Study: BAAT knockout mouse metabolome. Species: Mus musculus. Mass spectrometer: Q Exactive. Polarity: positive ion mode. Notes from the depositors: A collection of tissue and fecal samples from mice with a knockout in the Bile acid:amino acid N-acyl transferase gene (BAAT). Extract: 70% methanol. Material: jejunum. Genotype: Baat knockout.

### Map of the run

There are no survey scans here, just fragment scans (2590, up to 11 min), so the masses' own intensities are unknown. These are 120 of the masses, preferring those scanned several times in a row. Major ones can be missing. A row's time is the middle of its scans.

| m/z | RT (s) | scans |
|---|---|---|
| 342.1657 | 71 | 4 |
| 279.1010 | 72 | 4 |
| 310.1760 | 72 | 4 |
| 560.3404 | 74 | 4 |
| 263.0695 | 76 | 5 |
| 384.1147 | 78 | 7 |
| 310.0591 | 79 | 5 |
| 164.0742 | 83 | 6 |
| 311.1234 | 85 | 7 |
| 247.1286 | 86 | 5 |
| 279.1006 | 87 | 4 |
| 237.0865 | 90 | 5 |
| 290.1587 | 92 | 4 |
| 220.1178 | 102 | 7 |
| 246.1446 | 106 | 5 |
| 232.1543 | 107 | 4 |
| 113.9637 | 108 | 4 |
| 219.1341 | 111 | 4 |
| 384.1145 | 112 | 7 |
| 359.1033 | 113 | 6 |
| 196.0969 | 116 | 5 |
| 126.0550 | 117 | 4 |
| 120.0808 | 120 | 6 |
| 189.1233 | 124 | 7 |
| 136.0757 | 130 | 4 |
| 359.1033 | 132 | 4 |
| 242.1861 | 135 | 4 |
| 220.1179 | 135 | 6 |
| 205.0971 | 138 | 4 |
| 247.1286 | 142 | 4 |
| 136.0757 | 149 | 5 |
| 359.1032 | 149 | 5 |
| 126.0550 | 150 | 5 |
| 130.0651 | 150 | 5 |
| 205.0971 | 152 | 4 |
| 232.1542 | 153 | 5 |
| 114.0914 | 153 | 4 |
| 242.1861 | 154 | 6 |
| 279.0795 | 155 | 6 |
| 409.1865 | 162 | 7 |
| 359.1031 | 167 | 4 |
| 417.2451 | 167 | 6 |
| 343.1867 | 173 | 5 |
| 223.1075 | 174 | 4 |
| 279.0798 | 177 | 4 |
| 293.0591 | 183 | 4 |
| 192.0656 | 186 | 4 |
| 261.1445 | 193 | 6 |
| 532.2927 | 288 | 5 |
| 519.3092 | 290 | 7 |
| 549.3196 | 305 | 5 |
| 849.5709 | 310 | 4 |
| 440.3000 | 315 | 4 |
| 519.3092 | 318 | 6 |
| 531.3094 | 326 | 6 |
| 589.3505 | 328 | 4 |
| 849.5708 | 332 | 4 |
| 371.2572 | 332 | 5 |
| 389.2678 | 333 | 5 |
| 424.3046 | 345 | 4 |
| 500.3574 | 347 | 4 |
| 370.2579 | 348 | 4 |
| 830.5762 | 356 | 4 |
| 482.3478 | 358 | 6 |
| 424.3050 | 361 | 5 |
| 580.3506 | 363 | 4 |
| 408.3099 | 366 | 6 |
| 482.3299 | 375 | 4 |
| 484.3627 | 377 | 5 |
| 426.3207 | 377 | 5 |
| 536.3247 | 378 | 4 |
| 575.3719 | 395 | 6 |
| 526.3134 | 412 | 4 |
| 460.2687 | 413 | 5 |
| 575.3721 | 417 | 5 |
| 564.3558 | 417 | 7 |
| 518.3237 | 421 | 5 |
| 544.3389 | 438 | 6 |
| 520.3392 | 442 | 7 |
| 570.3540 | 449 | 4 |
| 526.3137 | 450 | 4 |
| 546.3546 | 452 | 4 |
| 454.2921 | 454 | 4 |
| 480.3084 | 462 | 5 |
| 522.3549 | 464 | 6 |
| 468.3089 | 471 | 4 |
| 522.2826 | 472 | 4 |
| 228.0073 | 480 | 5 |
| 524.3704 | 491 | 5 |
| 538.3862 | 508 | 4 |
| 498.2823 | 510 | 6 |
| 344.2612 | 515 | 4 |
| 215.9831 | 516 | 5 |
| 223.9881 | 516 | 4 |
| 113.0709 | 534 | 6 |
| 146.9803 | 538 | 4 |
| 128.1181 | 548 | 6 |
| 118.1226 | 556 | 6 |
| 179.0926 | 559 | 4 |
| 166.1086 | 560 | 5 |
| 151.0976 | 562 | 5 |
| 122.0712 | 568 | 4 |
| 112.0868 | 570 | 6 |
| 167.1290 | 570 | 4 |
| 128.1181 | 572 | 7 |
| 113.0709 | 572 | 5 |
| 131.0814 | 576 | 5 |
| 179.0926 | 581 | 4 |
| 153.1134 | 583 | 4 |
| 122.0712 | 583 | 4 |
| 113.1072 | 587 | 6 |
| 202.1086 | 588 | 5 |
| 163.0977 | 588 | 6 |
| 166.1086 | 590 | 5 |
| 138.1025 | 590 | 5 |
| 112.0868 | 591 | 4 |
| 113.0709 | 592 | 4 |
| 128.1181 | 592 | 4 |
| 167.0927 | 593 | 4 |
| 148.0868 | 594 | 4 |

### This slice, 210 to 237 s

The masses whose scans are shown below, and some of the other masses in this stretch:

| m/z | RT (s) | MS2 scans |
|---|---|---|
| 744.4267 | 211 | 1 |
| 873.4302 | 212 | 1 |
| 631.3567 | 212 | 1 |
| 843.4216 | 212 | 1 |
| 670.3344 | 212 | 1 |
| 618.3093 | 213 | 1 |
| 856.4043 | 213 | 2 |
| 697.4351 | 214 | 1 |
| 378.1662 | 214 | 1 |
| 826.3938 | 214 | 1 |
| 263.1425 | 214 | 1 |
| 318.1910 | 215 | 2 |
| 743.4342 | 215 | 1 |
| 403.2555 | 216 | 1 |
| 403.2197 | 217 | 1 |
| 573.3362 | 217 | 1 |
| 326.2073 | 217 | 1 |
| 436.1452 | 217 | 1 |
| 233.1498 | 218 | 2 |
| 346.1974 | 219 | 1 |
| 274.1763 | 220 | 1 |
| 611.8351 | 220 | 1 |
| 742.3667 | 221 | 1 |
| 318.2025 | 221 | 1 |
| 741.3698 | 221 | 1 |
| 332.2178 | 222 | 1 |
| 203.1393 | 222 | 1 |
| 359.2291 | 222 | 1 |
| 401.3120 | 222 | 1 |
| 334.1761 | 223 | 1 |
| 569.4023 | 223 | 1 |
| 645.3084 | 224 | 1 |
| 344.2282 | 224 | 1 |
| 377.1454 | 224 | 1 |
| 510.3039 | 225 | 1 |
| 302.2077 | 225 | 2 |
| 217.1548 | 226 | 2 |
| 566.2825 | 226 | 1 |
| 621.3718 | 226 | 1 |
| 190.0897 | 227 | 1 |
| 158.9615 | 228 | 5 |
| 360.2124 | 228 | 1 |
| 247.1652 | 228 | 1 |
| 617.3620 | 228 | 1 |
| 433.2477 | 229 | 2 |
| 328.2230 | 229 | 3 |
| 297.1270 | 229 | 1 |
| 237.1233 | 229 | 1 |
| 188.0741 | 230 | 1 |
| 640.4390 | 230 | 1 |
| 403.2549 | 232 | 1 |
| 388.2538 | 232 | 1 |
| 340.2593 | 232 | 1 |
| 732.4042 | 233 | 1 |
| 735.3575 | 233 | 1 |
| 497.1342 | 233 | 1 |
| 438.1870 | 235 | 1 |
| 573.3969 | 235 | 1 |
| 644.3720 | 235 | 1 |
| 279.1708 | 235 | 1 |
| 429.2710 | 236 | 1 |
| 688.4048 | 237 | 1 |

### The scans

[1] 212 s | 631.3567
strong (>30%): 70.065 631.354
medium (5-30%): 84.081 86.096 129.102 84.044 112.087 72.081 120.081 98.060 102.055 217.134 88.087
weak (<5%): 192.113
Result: Tentative composition C30H47N8O7+. Confidence 0.58.
Peaks: 70.065 C4H8N+ | 72.081 C4H10N+ | 84.044 C4H6NO+ | 84.081 C5H10N+ | 86.096 C5H12N+ | 88.087 C3H10N3+ | 98.060 C5H8NO+ | 102.055 C4H8NO2+ | 112.087 C5H10N3+ | 120.081 C8H10N+ | 129.102 C6H13N2O+ | 192.113 C10H14N3O+ | 217.134 C13H17N2O+ | 631.354 precursor

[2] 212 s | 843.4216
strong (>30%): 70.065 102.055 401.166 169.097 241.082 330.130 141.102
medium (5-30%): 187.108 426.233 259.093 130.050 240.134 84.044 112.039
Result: Fragments with one fitting formula: 169.097 C8H13N2O2+, 141.102 C7H13N2O+, 130.050 C5H8NO3+, 112.039 C5H6NO2+, 102.055 C4H8NO2+, 84.044 C4H6NO+, 70.065 C4H8N+.

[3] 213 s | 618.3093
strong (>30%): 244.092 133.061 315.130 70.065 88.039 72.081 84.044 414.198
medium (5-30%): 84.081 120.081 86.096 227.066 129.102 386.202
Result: Ion C25H44N7O11+, likely [M+H]+ of C25H43N7O11; structure open. Confidence 0.88. Likely class: Carboxylic acids and derivatives.
Chance of each structure for C25H43N7O11 [M+H]+: 15% CC(NC(=O)C(CCC(N)=O)NC(=O)C(N)CC(=O)O)C(=O)NC(C(=O)NC(CO)C(=O)NC(C(=O)O)C(C)C)C(C)C (in silico) | 85% other
Peaks: 70.065 C4H8N+ | 72.081 C4H10N+ | 84.044 C4H6NO+ | 84.081 C5H10N+ | 86.096 C5H12N+ | 88.039 C3H6NO2+ | 120.081 C8H10N+ | 129.102 C6H13N2O+ | 133.061 C4H9N2O3+ | 227.066 C9H11N2O5+ | 244.092 C9H14N3O5+

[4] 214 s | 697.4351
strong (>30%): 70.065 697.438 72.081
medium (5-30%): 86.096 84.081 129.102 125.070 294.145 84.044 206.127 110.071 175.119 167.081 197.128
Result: Fragments with one fitting formula: 129.102 C6H13N2O+, 110.071 C5H8N3+, 86.096 C5H12N+, 84.081 C5H10N+, 84.044 C4H6NO+, 72.081 C4H10N+, 70.065 C4H8N+.

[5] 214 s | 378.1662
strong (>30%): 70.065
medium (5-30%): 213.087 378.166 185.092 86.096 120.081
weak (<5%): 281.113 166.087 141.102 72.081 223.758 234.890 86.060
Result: [M+H]+ of C18H23N3O6; probably Pro-Asp-Phe, O=C(O)CC(NC(=O)C1CCCN1)C(=O)NC(Cc1ccccc1)C(=O)O or a near isomer. Confidence 0.75.
Peaks: 70.065 C4H8N+ | 86.096 C5H12N+ | 120.081 C8H10N+ | 185.092 C8H13N2O3+ | 213.087 C9H13N2O4+ | 281.113 C13H17N2O5+ (C5H7NO lost) | 378.166 precursor

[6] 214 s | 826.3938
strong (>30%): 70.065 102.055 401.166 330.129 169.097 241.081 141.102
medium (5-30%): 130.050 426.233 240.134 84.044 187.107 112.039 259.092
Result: Ion C35H56N9O14+, likely [M+H]+ of C35H55N9O14; structure open. Confidence 0.84.
Chance of each structure for C35H55N9O14 [M+H]+: 21% CC(=O)NC(CO)C(=O)NC(CCC(=O)O)C(=O)NC(C)C(=O)NC(C)C(=O)N1CCCC1C(=O)NC(C)C(=O)NC(C)C(=O)N1CCCC1C(=O)NC(C)C(=O)O (in silico) | 79% other
Peaks: 70.065 C4H8N+ | 84.044 C4H6NO+ | 102.055 C4H8NO2+ | 112.039 C5H6NO2+ | 130.050 C5H8NO3+ | 141.102 C7H13N2O+ | 169.097 C8H13N2O2+ | 187.107 C8H15N2O3+ | 240.134 C11H18N3O3+ | 241.081 C10H13N2O5+ | 259.092 C10H15N2O6+

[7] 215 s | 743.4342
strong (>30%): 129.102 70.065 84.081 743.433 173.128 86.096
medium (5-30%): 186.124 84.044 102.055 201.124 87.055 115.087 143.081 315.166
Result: Fragments with one fitting formula: 173.128 C8H17N2O2+, 143.081 C6H11N2O2+, 129.102 C6H13N2O+, 115.087 C5H11N2O+, 102.055 C4H8NO2+, 87.055 C3H7N2O+, 86.096 C5H12N+, 84.081 C5H10N+, 84.044 C4H6NO+, 70.065 C4H8N+.

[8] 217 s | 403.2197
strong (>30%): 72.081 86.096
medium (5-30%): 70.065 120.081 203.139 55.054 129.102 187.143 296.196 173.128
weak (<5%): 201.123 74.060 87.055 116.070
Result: Ion C17H31N4O7+, likely [M+H]+ of C17H30N4O7; structure open. Confidence 0.80.
Peaks: 55.054 C4H7+ | 70.065 C4H8N+ | 72.081 C4H10N+ | 74.060 C3H8NO+ | 86.096 C5H12N+ | 87.055 C3H7N2O+ | 120.081 C8H10N+ | 129.102 C6H13N2O+ | 173.128 C8H17N2O2+ | 187.143 C9H19N2O2+ | 201.123 C9H17N2O3+ | 203.139 C9H19N2O3+ | 296.196 C15H26N3O3+

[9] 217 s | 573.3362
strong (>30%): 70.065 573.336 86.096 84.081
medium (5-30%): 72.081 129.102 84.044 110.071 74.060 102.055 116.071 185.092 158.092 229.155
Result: Tentative composition C24H45N8O8+. Confidence 0.64.
Peaks: 70.065 C4H8N+ | 72.081 C4H10N+ | 74.060 C3H8NO+ | 84.044 C4H6NO+ | 84.081 C5H10N+ | 86.096 C5H12N+ | 102.055 C4H8NO2+ | 110.071 C5H8N3+ | 116.071 C5H10NO2+ | 129.102 C6H13N2O+ | 158.092 C6H12N3O2+ | 185.092 C8H13N2O3+ | 229.155 C11H21N2O3+ | 573.336 precursor

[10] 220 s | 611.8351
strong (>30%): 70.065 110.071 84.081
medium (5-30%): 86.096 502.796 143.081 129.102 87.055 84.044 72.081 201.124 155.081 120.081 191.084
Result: Fragments with one fitting formula: 155.081 C7H11N2O2+, 143.081 C6H11N2O2+, 129.102 C6H13N2O+, 120.081 C8H10N+, 110.071 C5H8N3+, 87.055 C3H7N2O+, 86.096 C5H12N+, 84.081 C5H10N+, 84.044 C4H6NO+, 72.081 C4H10N+, 70.065 C4H8N+.

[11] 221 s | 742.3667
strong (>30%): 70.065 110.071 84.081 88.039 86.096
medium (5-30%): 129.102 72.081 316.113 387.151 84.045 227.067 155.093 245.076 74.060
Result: Fragments with one fitting formula: 129.102 C6H13N2O+, 110.071 C5H8N3+, 88.039 C3H6NO2+, 86.096 C5H12N+, 84.081 C5H10N+, 84.045 C4H6NO+, 74.060 C3H8NO+, 72.081 C4H10N+, 70.065 C4H8N+.

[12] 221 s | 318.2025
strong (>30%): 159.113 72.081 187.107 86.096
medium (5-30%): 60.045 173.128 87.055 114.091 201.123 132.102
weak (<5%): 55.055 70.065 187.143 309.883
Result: Ion C14H28N3O5+, likely [M+H]+ of C14H27N3O5; structure open. Confidence 0.99. Likely class: Carboxylic acids and derivatives.
Chance of each structure for C14H27N3O5 [M+H]+: 20% Ser-Val-Ile, CCC(C)C(NC(=O)C(NC(=O)C(N)CO)C(C)C)C(=O)O | 15% Ser-Val-Leu, CC(C)CC(NC(=O)C(NC(=O)C(N)CO)C(C)C)C(=O)O | 7% Ser-Leu-Val, CC(C)CC(NC(=O)C(N)CO)C(=O)NC(C(=O)O)C(C)C | 58% other
Peaks: 55.055 C4H7+ | 60.045 C2H6NO+ | 72.081 C4H10N+ | 86.096 C5H12N+ | 87.055 C3H7N2O+ | 114.091 C6H12NO+ | 132.102 C6H14NO2+ | 159.113 C7H15N2O2+ | 173.128 C8H17N2O2+ | 187.107 C8H15N2O3+ | 201.123 C9H17N2O3+

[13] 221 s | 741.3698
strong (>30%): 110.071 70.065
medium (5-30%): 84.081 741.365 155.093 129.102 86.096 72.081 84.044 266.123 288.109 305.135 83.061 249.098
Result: Ion C31H53N10O9S+, likely [M+H]+ of C31H52N10O9S; structure open. Confidence 0.78. Likely class: Carboxylic acids and derivatives.
Peaks: 70.065 C4H8N+ | 72.081 C4H10N+ | 83.061 C4H7N2+ | 84.044 C4H6NO+ | 84.081 C5H10N+ | 86.096 C5H12N+ | 110.071 C5H8N3+ | 129.102 C6H13N2O+ | 155.093 C6H11N4O+ | 741.365 precursor

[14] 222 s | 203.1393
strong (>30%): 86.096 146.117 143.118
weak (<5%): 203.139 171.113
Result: [M+H]+ of C9H18N2O3; a weak lead is methyl (2S)-2-[(2-aminoacetyl)amino]-4-methylpentanoate, COC(=O)C(CC(C)C)NC(=O)CN or something close to it. Confidence 0.66. Likely class: Carboxylic acids and derivatives.
Peaks: 86.096 C5H12N+ | 143.118 C7H15N2O+ (C2H4O2 lost) | 146.117 C7H16NO2+ (C2H3NO lost) | 203.139 precursor

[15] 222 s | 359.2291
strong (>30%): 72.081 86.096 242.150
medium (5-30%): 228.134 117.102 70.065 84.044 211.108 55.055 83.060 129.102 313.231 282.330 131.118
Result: [M+H]+ of C16H30N4O5; a weak lead is Leu-Gln-Val, CC(C)CC(N)C(=O)NC(CCC(N)=O)C(=O)NC(C(=O)O)C(C)C or something close to it. Confidence 0.52.
Chance of each structure for C16H30N4O5 [M+H]+: 7% Leu-Gln-Val, CC(C)CC(N)C(=O)NC(CCC(N)=O)C(=O)NC(C(=O)O)C(C)C | 5% Val-Gln-Ile, CCC(C)C(NC(=O)C(CCC(N)=O)NC(=O)C(N)C(C)C)C(=O)O | 4% Val-Gln-Leu, CC(C)CC(NC(=O)C(CCC(N)=O)NC(=O)C(N)C(C)C)C(=O)O | 84% other
Peaks: 55.055 C4H7+ | 70.065 C4H8N+ | 72.081 C4H10N+ | 83.060 C4H7N2+ | 84.044 C4H6NO+ | 86.096 C5H12N+ | 117.102 C5H13N2O+ | 129.102 C6H13N2O+ | 131.118 C6H15N2O+ | 211.108 C10H15N2O3+ | 228.134 C10H18N3O3+ | 242.150 C11H20N3O3+

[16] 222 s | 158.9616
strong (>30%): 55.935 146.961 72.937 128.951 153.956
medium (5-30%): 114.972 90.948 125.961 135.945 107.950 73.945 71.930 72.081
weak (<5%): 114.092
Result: Likely salt cluster ion. Confidence 0.80.

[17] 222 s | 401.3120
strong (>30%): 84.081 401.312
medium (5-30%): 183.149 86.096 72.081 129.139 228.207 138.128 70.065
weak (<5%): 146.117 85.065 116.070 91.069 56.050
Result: Tentative composition C20H41N4O4+. Confidence 0.74.
Peaks: 70.065 C4H8N+ | 72.081 C4H10N+ | 84.081 C5H10N+ | 86.096 C5H12N+ | 129.139 C7H17N2+ | 138.128 C9H16N+ | 183.149 C10H19N2O+ | 228.207 C12H26N3O+ | 401.312 precursor

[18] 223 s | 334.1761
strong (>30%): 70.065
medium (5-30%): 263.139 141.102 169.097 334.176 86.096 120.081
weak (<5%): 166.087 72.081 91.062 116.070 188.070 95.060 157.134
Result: [M+H]+ of C17H23N3O4; probably Ala-Pro-Phe, CC(N)C(=O)N1CCCC1C(=O)NC(Cc1ccccc1)C(=O)O or a near isomer. Confidence 0.75. Likely class: Polypeptides.
Peaks: 70.065 C4H8N+ | 86.096 C5H12N+ | 120.081 C8H10N+ | 141.102 C7H13N2O+ | 169.097 C8H13N2O2+ | 263.139 C14H19N2O3+ (C3H5NO lost) | 334.176 precursor

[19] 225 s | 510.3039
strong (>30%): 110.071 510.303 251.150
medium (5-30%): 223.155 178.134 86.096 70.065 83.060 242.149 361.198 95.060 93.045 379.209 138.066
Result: Ion C23H40N7O6+, likely [M+H]+ of C23H39N7O6; structure open. Confidence 0.75.
Peaks: 70.065 C4H8N+ | 83.060 C4H7N2+ | 86.096 C5H12N+ | 93.045 C5H5N2+ | 95.060 C5H7N2+ | 110.071 C5H8N3+ | 138.066 C6H8N3O+ | 178.134 C10H16N3+ | 223.155 C11H19N4O+ | 242.149 C11H20N3O3+ | 251.150 C12H19N4O2+ | 361.198 C17H25N6O3+ | 379.209 C17H27N6O4+ | 510.303 precursor

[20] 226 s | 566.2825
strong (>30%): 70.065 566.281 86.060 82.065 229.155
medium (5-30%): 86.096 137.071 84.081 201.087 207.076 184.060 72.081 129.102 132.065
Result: Ion C26H40N5O9+, likely [M+H]+ of C26H39N5O9; structure open. A better scan would help confirm this. Confidence 0.80.
Chance of each structure for C26H39N5O9 [M+H]+: 10% CC(C)C(NC(=O)C(NC(=O)C(CCC(=O)O)NC(=O)C(Cc1ccc(O)cc1)NC(=O)CN)C(C)C)C(=O)O (in silico) | 90% other
Peaks: 70.065 C4H8N+ | 72.081 C4H10N+ | 82.065 C5H8N+ | 84.081 C5H10N+ | 86.060 C4H8NO+ | 86.096 C5H12N+ | 129.102 C6H13N2O+ | 132.065 C5H10NO3+ | 137.071 C7H9N2O+ | 184.060 C8H10NO4+ | 201.087 C8H13N2O4+ | 207.076 C10H11N2O3+ | 229.155 C11H21N2O3+ | 566.281 precursor

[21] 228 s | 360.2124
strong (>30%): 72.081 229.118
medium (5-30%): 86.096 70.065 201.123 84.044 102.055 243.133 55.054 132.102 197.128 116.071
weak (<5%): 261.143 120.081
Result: Ion C16H30N3O6+, likely [M+H]+ of C16H29N3O6; structure open. Confidence 0.96.
Chance of each structure for C16H29N3O6 [M+H]+: 7% Val-Glu-Ile, CCC(C)C(NC(=O)C(CCC(=O)O)NC(=O)C(N)C(C)C)C(=O)O | 3% Glu-Val-Ile, CCC(C)C(NC(=O)C(NC(=O)C(N)CCC(=O)O)C(C)C)C(=O)O | 90% other
Peaks: 55.054 C4H7+ | 70.065 C4H8N+ | 72.081 C4H10N+ | 84.044 C4H6NO+ | 86.096 C5H12N+ | 102.055 C4H8NO2+ | 116.071 C5H10NO2+ | 120.081 C8H10N+ | 132.102 C6H14NO2+ | 197.128 C10H17N2O2+ | 201.123 C9H17N2O3+ | 229.118 C10H17N2O4+ | 243.133 C11H19N2O4+

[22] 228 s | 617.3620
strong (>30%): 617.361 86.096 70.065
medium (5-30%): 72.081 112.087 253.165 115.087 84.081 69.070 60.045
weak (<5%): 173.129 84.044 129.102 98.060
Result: Ion C26H49N8O9+, likely [M+H]+ of C26H48N8O9; structure open. Confidence 0.77.
Peaks: 60.045 C2H6NO+ | 69.070 C5H9+ | 70.065 C4H8N+ | 72.081 C4H10N+ | 84.081 C5H10N+ | 86.096 C5H12N+ | 112.087 C5H10N3+ | 115.087 C5H11N2O+ | 617.361 precursor

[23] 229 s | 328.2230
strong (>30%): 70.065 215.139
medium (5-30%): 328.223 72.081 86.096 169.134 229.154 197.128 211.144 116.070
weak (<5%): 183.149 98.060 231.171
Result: Ion C16H30N3O4+, likely [M+H]+ of C16H29N3O4; structure open. Confidence 0.99.
Chance of each structure for C16H29N3O4 [M+H]+: 28% Ile-Pro-Val, CCC(C)C(N)C(=O)N1CCCC1C(=O)NC(C(=O)O)C(C)C | 10% Leu-Pro-Val, CC(C)CC(N)C(=O)N1CCCC1C(=O)NC(C(=O)O)C(C)C | 3% CCC(C)C(NC(=O)C1CCCN1C(=O)C(N)C(C)C)C(=O)O | 59% other
Peaks: 70.065 C4H8N+ | 72.081 C4H10N+ | 86.096 C5H12N+ | 116.070 C5H10NO2+ | 169.134 C9H17N2O+ | 183.149 C10H19N2O+ | 197.128 C10H17N2O2+ | 211.144 C11H19N2O2+ | 215.139 C10H19N2O3+ | 229.154 C11H21N2O3+ (C5H9NO lost) | 328.223 precursor

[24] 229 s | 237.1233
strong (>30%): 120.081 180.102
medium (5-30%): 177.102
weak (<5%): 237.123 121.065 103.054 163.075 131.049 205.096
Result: [M+H]+ of C12H16N2O3; probably methyl (2S)-2-[(2-aminoacetyl)amino]-3-phenylpropanoate, COC(=O)C(Cc1ccccc1)NC(=O)CN or a near isomer. Confidence 0.75. Likely class: Carboxylic acids and derivatives.
Peaks: 120.081 C8H10N+ | 177.102 C10H13N2O+ (C2H4O2 lost) | 180.102 C10H14NO2+ (C2H3NO lost) | 237.123 precursor

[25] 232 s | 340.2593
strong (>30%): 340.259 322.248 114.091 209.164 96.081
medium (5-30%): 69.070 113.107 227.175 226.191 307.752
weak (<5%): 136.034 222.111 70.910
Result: [M+H]+ of C18H33N3O3, probably O=C1CCCCCNC(=O)CCCCCNC(=O)CCCCCN1. Confidence 0.75. Likely class: Lactams.
Chance of each structure for C18H33N3O3 [M+H]+: 75% O=C1CCCCCNC(=O)CCCCCNC(=O)CCCCCN1 | 25% other
Peaks: 69.070 C5H9+ | 96.081 C6H10N+ | 113.107 C6H13N2+ | 114.091 C6H12NO+ | 209.164 C12H21N2O+ | 226.191 C12H24N3O+ | 227.175 C12H23N2O2+ | 322.248 C18H32N3O2+ (H2O lost) | 340.259 precursor

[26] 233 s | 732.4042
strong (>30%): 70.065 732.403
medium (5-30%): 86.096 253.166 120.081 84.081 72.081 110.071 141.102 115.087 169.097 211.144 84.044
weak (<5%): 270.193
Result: Tentative composition C34H54N9O9+. Confidence 0.59.
Peaks: 70.065 C4H8N+ | 72.081 C4H10N+ | 84.044 C4H6NO+ | 84.081 C5H10N+ | 86.096 C5H12N+ | 110.071 C5H8N3+ | 115.087 C5H11N2O+ | 120.081 C8H10N+ | 141.102 C7H13N2O+ | 169.097 C8H13N2O2+ | 211.144 C11H19N2O2+ | 253.166 C12H21N4O2+ | 732.403 precursor

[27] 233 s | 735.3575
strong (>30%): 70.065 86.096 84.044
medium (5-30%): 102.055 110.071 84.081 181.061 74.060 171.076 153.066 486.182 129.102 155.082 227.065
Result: Tentative composition C30H52N7O14+. What was isolated is the M+1 isotope of that ion. Confidence 0.63.

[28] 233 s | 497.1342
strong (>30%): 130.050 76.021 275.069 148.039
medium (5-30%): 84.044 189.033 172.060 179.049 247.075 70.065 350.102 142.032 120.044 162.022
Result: Ion C20H25N4O9S+, likely [M+H]+ of C20H24N4O9S; structure open. Confidence 0.80. Likely class: Carboxylic acids and derivatives.
Peaks: 70.065 C4H8N+ | 76.021 C2H6NS+ | 84.044 C4H6NO+ | 120.044 C7H6NO+ | 130.050 C5H8NO3+ | 142.032 C6H8NOS+ | 148.039 C8H6NO2+ | 162.022 C5H8NO3S+ | 172.060 C7H10NO4+ | 350.102 C12H20N3O7S+

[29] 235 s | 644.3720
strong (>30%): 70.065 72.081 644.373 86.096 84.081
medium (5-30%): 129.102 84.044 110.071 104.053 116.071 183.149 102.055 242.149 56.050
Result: Fragments with one fitting formula: 129.102 C6H13N2O+, 116.071 C5H10NO2+, 110.071 C5H8N3+, 102.055 C4H8NO2+, 86.096 C5H12N+, 84.081 C5H10N+, 84.044 C4H6NO+, 72.081 C4H10N+, 70.065 C4H8N+, 56.050 C3H6N+.

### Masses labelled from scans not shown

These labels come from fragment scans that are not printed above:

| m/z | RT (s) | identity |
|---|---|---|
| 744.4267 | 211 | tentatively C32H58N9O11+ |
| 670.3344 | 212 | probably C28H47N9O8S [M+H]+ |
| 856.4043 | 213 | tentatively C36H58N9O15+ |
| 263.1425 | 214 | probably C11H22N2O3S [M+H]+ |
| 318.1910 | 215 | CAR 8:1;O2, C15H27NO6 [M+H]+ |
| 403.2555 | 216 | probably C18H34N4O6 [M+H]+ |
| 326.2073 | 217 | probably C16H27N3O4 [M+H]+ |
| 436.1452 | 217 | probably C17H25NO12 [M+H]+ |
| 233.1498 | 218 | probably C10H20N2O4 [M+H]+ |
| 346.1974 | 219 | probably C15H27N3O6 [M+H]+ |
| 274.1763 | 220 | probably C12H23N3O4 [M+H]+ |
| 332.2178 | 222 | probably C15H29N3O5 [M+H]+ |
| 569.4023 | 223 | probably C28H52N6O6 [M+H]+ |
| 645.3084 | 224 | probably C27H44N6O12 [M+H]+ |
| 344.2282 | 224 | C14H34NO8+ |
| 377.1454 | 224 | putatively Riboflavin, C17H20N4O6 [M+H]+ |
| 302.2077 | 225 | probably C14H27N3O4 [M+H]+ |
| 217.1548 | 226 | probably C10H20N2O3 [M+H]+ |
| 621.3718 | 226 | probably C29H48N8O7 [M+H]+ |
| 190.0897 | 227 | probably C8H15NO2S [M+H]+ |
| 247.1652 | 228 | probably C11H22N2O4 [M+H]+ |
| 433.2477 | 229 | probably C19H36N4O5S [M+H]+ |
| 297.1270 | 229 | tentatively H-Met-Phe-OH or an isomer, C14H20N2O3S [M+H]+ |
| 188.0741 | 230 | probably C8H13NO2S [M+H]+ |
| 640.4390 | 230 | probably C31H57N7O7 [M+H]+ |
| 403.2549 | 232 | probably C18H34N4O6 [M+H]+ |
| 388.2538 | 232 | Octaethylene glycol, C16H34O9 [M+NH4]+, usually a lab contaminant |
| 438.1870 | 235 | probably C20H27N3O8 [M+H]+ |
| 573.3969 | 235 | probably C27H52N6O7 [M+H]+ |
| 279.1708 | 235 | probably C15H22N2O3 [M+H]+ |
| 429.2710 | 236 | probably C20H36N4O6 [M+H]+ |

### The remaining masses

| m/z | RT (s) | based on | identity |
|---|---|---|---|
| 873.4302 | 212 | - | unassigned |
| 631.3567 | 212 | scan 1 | tentatively C30H47N8O7+ |
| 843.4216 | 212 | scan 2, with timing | probably [M+NH4]+ of the molecule that gives 826.3938 (C35H55N9O14) |
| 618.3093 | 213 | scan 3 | probably C25H43N7O11 [M+H]+ |
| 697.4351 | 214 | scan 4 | unassigned |
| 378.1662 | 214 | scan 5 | likely Pro-Asp-Phe or an isomer, C18H23N3O6 [M+H]+ |
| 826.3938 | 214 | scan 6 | probably C35H55N9O14 [M+H]+ |
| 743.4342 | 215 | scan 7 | unassigned |
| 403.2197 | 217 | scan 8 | probably C17H30N4O7 [M+H]+ |
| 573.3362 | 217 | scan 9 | tentatively C24H45N8O8+ |
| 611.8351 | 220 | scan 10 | unassigned |
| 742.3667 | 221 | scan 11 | unassigned |
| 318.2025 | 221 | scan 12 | probably C14H27N3O5 [M+H]+ |
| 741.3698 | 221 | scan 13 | probably C31H52N10O9S [M+H]+ |
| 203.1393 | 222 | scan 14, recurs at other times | tentatively methyl (2S)-2-[(2-aminoacetyl)amino]-4-methylpentanoate or an isomer, C9H18N2O3 [M+H]+ (perhaps background, or a peak's tail) |
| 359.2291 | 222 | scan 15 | tentatively Leu-Gln-Val or an isomer, C16H30N4O5 [M+H]+ |
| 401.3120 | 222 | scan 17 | tentatively C20H41N4O4+ |
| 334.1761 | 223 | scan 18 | likely Ala-Pro-Phe or an isomer, C17H23N3O4 [M+H]+ |
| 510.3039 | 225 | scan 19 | probably C23H39N7O6 [M+H]+ |
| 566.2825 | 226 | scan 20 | probably C26H39N5O9 [M+H]+ |
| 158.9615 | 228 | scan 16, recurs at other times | probably a salt cluster ion (perhaps background, or a peak's tail) |
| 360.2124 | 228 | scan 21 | probably C16H29N3O6 [M+H]+ |
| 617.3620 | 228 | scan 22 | probably C26H48N8O9 [M+H]+ |
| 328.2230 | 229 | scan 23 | probably C16H29N3O4 [M+H]+ |
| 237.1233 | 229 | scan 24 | likely methyl (2S)-2-[(2-aminoacetyl)amino]-3-phenylpropanoate or an isomer, C12H16N2O3 [M+H]+ |
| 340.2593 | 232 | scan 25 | likely O=C1CCCCCNC(=O)CCCCCNC(=O)CCCCCN1, C18H33N3O3 [M+H]+, usually a lab contaminant |
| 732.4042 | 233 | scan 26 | tentatively C34H54N9O9+ |
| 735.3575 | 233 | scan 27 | perhaps an isotope peak of C30H52N7O14+ |
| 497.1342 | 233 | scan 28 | probably C20H24N4O9S [M+H]+ |
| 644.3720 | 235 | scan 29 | unassigned |
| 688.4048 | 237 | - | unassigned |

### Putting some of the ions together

- At 214 s, 2 masses probably come from one molecule, C35H55N9O14: 826.3938 [M+H]+ and 843.4216 [M+NH4]+.